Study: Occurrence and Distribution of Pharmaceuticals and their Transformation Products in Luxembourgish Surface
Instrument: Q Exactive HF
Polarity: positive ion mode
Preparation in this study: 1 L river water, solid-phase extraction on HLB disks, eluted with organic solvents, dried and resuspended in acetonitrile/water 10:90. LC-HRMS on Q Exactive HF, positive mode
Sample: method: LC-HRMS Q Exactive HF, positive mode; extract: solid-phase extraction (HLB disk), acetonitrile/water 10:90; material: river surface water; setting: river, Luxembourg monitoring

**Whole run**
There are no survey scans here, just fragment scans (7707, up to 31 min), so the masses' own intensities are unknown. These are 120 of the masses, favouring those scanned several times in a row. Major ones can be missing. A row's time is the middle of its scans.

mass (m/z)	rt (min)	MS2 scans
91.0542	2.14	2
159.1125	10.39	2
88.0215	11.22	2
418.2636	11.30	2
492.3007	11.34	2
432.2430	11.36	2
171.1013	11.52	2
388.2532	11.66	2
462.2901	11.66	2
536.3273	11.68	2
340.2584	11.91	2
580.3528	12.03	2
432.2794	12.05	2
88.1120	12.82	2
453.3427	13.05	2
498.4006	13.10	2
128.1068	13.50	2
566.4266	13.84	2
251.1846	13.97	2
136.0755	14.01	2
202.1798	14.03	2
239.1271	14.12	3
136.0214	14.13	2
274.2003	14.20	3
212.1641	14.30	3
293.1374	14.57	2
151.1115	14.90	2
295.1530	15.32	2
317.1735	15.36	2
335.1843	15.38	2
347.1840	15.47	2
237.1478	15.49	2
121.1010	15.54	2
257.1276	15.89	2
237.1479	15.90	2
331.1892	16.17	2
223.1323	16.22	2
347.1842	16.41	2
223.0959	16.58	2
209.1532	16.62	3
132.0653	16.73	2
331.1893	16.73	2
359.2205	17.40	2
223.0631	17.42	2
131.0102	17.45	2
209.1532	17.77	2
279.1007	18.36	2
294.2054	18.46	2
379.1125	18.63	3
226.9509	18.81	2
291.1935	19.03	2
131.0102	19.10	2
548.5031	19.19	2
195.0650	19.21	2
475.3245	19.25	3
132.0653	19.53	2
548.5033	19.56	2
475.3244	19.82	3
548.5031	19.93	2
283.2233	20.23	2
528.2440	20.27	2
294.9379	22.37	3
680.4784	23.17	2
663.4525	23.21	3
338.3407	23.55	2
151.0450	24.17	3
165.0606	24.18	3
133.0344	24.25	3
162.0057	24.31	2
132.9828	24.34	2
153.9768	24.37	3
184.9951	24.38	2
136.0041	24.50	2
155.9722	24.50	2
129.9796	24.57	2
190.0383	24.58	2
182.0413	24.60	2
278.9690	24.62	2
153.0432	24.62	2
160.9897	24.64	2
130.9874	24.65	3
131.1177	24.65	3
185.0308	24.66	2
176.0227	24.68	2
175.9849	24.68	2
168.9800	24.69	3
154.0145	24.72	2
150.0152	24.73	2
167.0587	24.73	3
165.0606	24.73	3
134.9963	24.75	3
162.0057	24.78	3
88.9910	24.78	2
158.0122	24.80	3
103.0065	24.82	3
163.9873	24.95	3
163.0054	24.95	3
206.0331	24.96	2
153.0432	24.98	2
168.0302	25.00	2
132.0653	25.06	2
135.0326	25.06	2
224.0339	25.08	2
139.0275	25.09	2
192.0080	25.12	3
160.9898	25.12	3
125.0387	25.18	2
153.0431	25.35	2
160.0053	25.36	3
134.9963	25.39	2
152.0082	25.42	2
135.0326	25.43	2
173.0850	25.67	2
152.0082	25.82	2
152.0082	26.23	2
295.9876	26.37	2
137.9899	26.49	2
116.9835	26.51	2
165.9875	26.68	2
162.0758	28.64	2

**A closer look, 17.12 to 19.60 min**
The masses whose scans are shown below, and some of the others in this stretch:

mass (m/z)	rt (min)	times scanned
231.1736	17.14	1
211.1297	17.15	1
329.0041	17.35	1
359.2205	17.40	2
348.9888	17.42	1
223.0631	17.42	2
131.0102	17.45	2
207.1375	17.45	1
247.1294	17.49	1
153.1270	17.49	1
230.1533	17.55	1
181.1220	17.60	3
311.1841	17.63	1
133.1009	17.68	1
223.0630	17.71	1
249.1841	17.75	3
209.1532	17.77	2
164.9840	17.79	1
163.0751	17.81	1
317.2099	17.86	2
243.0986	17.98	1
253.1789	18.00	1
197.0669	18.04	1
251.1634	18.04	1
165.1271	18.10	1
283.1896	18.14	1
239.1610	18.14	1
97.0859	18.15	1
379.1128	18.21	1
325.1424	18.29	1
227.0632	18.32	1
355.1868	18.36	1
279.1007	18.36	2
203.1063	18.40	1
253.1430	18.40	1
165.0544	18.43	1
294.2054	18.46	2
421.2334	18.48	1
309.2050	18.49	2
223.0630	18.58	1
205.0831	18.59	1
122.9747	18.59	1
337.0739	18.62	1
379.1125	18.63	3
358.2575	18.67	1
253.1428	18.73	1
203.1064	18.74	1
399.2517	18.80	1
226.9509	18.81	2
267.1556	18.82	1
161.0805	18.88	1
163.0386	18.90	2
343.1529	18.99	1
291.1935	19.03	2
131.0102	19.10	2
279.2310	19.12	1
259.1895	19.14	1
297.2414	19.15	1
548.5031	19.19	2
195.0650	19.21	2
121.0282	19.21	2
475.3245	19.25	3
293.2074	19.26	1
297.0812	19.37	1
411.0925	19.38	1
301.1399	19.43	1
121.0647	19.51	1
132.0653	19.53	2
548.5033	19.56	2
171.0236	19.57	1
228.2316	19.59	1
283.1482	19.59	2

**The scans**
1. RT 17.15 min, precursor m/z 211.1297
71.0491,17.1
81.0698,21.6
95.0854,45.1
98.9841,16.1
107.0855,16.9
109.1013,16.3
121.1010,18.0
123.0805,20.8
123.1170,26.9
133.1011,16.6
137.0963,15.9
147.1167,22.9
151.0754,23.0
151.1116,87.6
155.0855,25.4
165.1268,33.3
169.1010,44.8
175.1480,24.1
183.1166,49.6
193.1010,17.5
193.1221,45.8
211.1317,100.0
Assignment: Ion formula probably C10H20NaO3+. This spectrum alone may not be enough to confirm it.

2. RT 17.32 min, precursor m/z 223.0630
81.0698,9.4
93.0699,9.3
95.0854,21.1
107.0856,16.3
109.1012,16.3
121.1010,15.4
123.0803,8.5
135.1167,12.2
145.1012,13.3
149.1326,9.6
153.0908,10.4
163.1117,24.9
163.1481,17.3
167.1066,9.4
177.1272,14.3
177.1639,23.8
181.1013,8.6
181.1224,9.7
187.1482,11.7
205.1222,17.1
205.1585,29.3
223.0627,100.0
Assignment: Fragments with one fitting formula: 107.0856 C8H11+, 95.0854 C7H11+, 93.0699 C7H9+, 81.0698 C6H9+.

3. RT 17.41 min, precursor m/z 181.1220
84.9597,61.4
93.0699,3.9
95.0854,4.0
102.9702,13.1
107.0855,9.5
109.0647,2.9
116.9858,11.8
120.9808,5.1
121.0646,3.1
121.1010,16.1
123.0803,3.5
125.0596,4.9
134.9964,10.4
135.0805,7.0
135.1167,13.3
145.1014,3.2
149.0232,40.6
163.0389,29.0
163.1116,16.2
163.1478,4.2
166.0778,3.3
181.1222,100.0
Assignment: C11H17O2+; most likely C11H16O2 as [M+H]+. No structure assigned.

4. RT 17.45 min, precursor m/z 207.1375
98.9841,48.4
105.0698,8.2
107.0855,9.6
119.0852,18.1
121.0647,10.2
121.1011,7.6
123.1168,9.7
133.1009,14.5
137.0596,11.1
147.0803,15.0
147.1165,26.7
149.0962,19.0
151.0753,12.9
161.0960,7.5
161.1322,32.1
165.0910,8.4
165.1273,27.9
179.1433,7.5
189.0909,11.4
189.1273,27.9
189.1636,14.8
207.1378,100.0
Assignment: The ion is C13H19O2+.
Fragment ions: 105.0698: C8H9+; 107.0855: C8H11+; 119.0852: C9H11+ loss of C4H8O2; 121.0647: C8H9O+ loss of C5H10O; 121.1011: C9H13+ loss of C4H6O2; 123.1168: C9H15+ loss of C4H4O2; 133.1009: C10H13+ loss of C3H6O2; 137.0596: C8H9O2+ loss of C5H10; 147.0803: C10H11O+ loss of C3H8O; 147.1165: C11H15+ loss of C2H4O2; 149.0962: C10H13O+ loss of C3H6O; 151.0753: C9H11O2+ loss of C4H8; 161.0960: C11H13O+ loss of C2H6O; 161.1322: C12H17+ loss of CH2O2; 165.0910: C10H13O2+ loss of C3H6; 165.1273: C11H17O+ loss of C2H2O; 179.1433: C12H19O+ loss of CO; 189.1273: C13H17O+ loss of H2O; 207.1378: precursor

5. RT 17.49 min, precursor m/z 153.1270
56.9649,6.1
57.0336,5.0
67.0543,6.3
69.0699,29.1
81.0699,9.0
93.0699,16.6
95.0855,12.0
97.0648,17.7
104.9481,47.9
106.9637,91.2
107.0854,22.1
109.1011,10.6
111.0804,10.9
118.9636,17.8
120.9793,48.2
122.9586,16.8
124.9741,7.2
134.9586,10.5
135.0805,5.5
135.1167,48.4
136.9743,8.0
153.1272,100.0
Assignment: The ion is C10H17O+.

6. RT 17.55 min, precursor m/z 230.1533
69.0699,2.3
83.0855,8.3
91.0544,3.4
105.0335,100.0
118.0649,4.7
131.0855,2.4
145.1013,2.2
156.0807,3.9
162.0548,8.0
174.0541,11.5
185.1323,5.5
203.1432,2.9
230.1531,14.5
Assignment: Ion formula probably C15H20NO+.
Fragment ions: 83.0855: C6H11+; 105.0335: C7H5O+; 118.0649: C8H8N+; 185.1323: C14H17+ loss of CH3NO; 230.1531: precursor

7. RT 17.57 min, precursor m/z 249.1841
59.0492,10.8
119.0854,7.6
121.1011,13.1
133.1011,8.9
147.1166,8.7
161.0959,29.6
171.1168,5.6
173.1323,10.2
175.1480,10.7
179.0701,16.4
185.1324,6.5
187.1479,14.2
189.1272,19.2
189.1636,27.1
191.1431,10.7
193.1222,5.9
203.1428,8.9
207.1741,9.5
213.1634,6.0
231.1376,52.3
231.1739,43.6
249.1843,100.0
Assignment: C16H25O2+; most likely C16H24O2 as [M+H]+. No structure assigned.
Fragment ions: 59.0492: C3H7O+; 119.0854: C9H11+; 121.1011: C9H13+; 133.1011: C10H13+; 147.1166: C11H15+; 161.0959: C11H13O+ loss of C5H12O; 171.1168: C13H15+; 173.1323: C13H17+ loss of C3H8O2; 175.1480: C13H19+ loss of C3H6O2; 185.1324: C14H17+; 187.1479: C14H19+ loss of C2H6O2; 189.1272: C13H17O+ loss of C3H8O; 189.1636: C14H21+ loss of C2H4O2; 191.1431: C13H19O+ loss of C3H6O; 193.1222: C12H17O2+ loss of C4H8; 203.1428: C14H19O+ loss of C2H6O; 207.1741: C14H23O+ loss of C2H2O; 213.1634: C16H21+ loss of 2 H2O; 231.1739: C16H23O+ loss of H2O; 249.1843: precursor

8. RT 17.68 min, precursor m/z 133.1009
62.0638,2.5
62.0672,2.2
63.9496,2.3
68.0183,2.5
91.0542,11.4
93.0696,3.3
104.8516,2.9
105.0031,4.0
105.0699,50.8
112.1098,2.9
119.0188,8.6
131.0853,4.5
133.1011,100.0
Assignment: The ion is C10H13+. A better scan would help confirm this.
Fragment ions: 91.0542: C7H7+ loss of C3H6; 93.0696: C7H9+ loss of C3H4; 105.0699: C8H9+ loss of C2H4; 133.1011: precursor

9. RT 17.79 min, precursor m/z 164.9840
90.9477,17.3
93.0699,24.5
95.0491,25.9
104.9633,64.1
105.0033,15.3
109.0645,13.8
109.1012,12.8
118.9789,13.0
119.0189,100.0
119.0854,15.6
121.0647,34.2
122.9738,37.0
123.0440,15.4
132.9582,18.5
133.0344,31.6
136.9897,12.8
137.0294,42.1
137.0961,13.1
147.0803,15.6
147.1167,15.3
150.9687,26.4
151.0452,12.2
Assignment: Neutral losses: CH4O to 132.9582, C2H2O to 122.9738, CH2O2 to 118.9789, C2H4O2 to 104.9633.

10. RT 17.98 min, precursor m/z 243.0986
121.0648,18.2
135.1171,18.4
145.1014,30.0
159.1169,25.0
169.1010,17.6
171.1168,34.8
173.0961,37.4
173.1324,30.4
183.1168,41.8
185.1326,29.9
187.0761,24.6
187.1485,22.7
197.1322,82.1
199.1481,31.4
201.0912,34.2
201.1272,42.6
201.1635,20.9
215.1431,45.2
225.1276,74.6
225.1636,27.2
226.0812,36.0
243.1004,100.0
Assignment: The ion is C13H16NaO3+. This ion alone may not settle the call.

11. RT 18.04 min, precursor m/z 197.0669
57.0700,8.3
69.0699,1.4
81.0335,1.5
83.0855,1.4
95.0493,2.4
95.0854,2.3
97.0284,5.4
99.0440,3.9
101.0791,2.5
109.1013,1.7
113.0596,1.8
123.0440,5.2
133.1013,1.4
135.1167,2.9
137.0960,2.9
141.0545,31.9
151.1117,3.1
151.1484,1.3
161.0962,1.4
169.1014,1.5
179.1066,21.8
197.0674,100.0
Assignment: Fragments with one fitting formula: 141.0545 C7H9O3+, 123.0440 C7H7O2+, 95.0493 C6H7O+, 57.0700 C4H9+.

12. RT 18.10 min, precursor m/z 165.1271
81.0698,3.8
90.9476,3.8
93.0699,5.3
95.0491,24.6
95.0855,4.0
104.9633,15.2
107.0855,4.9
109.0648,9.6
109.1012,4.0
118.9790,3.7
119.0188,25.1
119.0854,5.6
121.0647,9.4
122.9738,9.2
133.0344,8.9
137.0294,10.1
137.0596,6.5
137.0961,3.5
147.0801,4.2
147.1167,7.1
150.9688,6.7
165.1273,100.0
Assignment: The ion is C11H17O+.

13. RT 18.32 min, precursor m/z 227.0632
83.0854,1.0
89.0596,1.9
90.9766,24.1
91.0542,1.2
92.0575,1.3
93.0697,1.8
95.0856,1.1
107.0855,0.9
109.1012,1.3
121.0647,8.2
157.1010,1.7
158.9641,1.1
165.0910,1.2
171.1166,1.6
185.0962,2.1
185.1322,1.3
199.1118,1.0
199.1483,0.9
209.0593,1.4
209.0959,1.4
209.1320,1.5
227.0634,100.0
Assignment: Fragments with one fitting formula: 89.0596 C4H9O2+.

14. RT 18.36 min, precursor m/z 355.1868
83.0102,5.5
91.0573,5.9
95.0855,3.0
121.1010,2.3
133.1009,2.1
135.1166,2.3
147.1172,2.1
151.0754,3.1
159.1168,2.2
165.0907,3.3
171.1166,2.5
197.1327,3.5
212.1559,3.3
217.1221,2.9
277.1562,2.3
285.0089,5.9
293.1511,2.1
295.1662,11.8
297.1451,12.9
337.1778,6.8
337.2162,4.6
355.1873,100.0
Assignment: C20H28NaO4+; most likely C20H28O4 as [M+Na]+. No structure assigned. A better scan would help confirm this.
Fragment ions: 83.0102: C2H4NaO2+; 95.0855: C7H11+; 121.1010: C9H13+; 133.1009: C10H13+; 135.1166: C10H15+; 147.1172: C11H15+; 151.0754: C9H11O2+; 159.1168: C12H15+; 165.0907: C10H13O2+; 171.1166: C13H15+; 197.1327: C15H17+; 212.1559: C16H20+•; 217.1221: C14H17O2+; 277.1562: C18H22NaO+ loss of C2H6O3; 293.1511: C18H22NaO2+ loss of C2H6O2; 295.1662: C18H24NaO2+ loss of C2H4O2; 297.1451: C17H22NaO3+ loss of C3H6O; 337.1778: C20H26NaO3+ loss of H2O; 355.1873: precursor

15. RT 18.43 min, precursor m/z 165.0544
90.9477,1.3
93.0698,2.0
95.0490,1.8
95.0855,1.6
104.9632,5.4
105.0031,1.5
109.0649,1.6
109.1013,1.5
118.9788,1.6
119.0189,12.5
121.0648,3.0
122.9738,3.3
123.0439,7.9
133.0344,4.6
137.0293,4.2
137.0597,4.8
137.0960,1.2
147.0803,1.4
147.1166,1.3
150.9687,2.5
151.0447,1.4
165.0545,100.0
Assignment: The ion is C9H9O3+. A better scan would help confirm this.

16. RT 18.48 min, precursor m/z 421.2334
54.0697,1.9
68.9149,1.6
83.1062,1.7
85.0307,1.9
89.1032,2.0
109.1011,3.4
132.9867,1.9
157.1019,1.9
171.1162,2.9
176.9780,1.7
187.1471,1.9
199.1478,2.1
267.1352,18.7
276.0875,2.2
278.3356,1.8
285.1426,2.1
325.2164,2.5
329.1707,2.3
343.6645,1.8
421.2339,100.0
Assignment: C25H34NaO4+; most likely C25H34O4 as [M+Na]+. No structure assigned. This ion alone may not settle the call.
Fragment ions: 109.1011: C8H13+; 157.1019: C12H13+; 171.1162: C13H15+; 187.1471: C14H19+; 199.1478: C15H19+; 267.1352: C16H20NaO2+; 325.2164: C22H29O2+ loss of C3H5NaO2; 421.2339: precursor

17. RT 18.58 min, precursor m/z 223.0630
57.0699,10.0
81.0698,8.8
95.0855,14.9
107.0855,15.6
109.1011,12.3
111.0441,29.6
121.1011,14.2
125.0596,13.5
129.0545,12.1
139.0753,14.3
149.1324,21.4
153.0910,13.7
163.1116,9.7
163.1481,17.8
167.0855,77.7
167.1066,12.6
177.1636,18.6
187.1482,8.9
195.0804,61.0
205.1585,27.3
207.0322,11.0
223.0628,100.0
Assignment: Fragments with one fitting formula: 129.0545 C6H9O3+, 107.0855 C8H11+, 95.0855 C7H11+, 81.0698 C6H9+, 57.0699 C4H9+.

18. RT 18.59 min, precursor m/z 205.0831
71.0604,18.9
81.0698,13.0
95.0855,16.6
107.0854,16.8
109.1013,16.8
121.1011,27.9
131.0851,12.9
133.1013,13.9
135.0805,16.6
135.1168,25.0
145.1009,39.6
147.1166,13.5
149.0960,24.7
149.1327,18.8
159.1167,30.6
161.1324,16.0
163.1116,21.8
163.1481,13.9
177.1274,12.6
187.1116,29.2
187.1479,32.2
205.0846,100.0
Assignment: The ion is C10H14NaO3+. This ion alone may not settle the call.

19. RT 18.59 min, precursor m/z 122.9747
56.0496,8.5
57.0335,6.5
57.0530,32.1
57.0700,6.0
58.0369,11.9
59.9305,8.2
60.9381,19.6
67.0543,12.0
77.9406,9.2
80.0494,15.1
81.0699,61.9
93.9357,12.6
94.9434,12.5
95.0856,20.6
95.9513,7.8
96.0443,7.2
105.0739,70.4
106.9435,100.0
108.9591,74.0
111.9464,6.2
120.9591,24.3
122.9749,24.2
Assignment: Likely inorganic or metal-containing ion.

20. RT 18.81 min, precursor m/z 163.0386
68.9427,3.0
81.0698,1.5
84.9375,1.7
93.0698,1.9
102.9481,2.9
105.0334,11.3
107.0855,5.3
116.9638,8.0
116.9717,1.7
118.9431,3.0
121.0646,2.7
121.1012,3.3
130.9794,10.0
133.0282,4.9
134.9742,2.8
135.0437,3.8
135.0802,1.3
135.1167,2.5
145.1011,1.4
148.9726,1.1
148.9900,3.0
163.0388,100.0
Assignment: Ion formula probably C9H7O3+.

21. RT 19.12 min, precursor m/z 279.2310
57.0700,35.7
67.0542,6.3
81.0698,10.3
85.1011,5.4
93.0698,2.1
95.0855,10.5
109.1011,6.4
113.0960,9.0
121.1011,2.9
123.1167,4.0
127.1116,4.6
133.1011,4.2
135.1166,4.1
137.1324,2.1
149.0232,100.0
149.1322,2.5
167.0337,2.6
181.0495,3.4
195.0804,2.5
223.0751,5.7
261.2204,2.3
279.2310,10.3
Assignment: The ion is C18H31O2+. Much of the strong signal is not assigned to this ion.

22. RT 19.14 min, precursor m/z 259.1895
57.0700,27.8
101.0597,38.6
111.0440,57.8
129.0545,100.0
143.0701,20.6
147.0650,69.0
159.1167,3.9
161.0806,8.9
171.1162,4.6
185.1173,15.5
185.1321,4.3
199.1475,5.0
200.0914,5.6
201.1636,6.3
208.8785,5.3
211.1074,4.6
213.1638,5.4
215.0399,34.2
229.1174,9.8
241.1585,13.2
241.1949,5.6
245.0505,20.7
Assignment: C14H27O4+; most likely C14H26O4 as [M+H]+. No structure assigned.
Fragment ions: 57.0700: C4H9+; 101.0597: C5H9O2+; 111.0440: C6H7O2+; 129.0545: C6H9O3+; 143.0701: C7H11O3+; 147.0650: C6H11O4+; 161.0806: C7H13O4+ loss of C7H14; 171.1162: C13H15+; 185.1173: C10H17O3+ loss of C4H10O
Structure candidates for C14H26O4 [M+H]+, most likely first: Diisobutyl adipate, CC(C)COC(=O)CCCCC(=O)OCC(C)C: 0.27; dibutyladipate, CCCCOC(=O)CCCCC(=O)OCCCC: 0.13; none of these: 0.60

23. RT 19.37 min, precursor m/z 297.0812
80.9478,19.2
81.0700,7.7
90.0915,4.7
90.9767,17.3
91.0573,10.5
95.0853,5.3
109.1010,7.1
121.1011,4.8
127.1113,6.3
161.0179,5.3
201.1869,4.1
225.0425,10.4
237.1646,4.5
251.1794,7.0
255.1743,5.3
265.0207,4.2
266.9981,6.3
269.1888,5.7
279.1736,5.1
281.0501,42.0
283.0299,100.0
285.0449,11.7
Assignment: Fragments with one fitting formula: 95.0853 C7H11+, 81.0700 C6H9+.

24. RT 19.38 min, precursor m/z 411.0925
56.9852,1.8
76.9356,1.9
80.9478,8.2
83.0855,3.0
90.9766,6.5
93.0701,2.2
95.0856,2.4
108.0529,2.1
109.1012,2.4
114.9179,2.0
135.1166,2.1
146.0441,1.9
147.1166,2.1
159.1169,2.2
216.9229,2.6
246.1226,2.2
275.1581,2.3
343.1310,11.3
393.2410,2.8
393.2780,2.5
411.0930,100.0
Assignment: Fragments with one fitting formula: 159.1169 C12H15+, 147.1166 C11H15+, 135.1166 C10H15+, 109.1012 C8H13+, 95.0856 C7H11+, 93.0701 C7H9+, 83.0855 C6H11+.

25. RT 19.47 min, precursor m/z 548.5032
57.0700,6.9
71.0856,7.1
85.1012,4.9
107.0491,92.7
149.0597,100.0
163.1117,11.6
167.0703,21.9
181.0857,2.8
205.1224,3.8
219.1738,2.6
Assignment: [M+NH4]+ of C35H62O3; probably Irganox 1076, CCCCCCCCCCCCCCCCCCOC(=O)CCc1cc(C(C)(C)C)c(O)c(C(C)(C)C)c1 or a near isomer.
Fragment ions: 57.0700: C4H9+; 71.0856: C5H11+; 85.1012: C6H13+; 107.0491: C7H7O+; 149.0597: C9H9O2+; 163.1117: C11H15O+; 167.0703: C9H11O3+

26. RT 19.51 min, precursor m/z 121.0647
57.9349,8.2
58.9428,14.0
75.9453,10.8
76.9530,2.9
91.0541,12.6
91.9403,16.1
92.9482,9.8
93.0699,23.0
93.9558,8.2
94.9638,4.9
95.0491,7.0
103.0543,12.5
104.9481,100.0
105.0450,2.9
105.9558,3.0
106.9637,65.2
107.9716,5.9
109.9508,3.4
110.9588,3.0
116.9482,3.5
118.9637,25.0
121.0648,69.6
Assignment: Ion formula probably C8H9O+. Much of the strong signal is not assigned to this ion.

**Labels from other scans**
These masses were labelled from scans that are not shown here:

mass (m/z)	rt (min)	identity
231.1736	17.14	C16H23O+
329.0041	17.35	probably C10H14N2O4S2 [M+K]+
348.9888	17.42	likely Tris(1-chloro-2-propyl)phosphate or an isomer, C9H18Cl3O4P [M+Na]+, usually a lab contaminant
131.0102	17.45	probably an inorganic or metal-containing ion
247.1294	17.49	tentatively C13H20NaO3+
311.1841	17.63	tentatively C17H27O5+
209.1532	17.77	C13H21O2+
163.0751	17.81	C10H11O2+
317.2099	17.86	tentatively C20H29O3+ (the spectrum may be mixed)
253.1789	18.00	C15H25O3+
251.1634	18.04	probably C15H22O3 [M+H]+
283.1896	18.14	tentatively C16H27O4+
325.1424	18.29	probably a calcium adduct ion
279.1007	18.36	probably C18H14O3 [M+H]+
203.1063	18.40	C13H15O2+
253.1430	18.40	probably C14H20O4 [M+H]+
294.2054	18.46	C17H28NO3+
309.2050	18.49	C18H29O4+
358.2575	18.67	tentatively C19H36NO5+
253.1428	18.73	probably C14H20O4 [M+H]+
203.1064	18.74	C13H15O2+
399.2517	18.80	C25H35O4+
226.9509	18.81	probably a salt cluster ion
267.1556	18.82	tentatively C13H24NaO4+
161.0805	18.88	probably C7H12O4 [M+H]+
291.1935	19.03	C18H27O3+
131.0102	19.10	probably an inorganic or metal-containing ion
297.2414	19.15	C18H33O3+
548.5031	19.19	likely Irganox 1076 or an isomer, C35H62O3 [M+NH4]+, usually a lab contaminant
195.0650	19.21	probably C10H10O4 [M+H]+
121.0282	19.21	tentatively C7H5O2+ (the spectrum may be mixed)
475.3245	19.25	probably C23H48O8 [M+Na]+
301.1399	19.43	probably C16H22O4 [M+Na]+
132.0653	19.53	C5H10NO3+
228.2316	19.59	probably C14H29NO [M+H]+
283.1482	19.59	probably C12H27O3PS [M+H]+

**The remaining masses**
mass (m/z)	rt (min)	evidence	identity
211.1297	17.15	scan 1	tentatively C10H20NaO3+
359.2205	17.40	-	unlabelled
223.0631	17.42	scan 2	unlabelled
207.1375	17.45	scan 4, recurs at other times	C13H19O2+ (perhaps background, or a peak's tail)
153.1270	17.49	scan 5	probably C10H17O+
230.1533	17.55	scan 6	tentatively C15H20NO+
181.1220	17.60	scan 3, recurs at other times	probably C11H16O2 [M+H]+ (perhaps background, or a peak's tail)
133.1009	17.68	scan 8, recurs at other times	probably C10H13+ (perhaps background, or a peak's tail)
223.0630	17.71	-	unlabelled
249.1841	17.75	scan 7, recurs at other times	probably C16H24O2 [M+H]+ (perhaps background, or a peak's tail)
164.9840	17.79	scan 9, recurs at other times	unlabelled (perhaps background, or a peak's tail)
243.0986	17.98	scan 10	probably C13H16NaO3+
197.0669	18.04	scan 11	unlabelled
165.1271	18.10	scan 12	probably C11H17O+
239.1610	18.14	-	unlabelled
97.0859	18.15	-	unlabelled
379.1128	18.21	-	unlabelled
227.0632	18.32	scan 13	unlabelled
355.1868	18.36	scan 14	probably C20H28O4 [M+Na]+
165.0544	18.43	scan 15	probably C9H9O3+
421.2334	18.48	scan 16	probably C25H34O4 [M+Na]+
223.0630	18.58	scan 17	unlabelled
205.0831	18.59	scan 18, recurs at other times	probably C10H14NaO3+ (perhaps background, or a peak's tail)
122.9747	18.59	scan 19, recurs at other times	probably an inorganic or metal-containing ion (perhaps background, or a peak's tail)
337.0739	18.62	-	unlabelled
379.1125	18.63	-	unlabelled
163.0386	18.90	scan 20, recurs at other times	tentatively C9H7O3+ (perhaps background, or a peak's tail)
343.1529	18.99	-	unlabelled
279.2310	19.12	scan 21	probably C18H31O2+ (the spectrum may be mixed)
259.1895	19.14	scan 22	probably C14H26O4 [M+H]+
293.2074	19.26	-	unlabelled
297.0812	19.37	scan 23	unlabelled
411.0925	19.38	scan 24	unlabelled
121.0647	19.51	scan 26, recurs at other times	tentatively C8H9O+ (the spectrum may be mixed) (perhaps background, or a peak's tail)
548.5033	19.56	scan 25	likely Irganox 1076 or an isomer, C35H62O3 [M+NH4]+, usually a lab contaminant
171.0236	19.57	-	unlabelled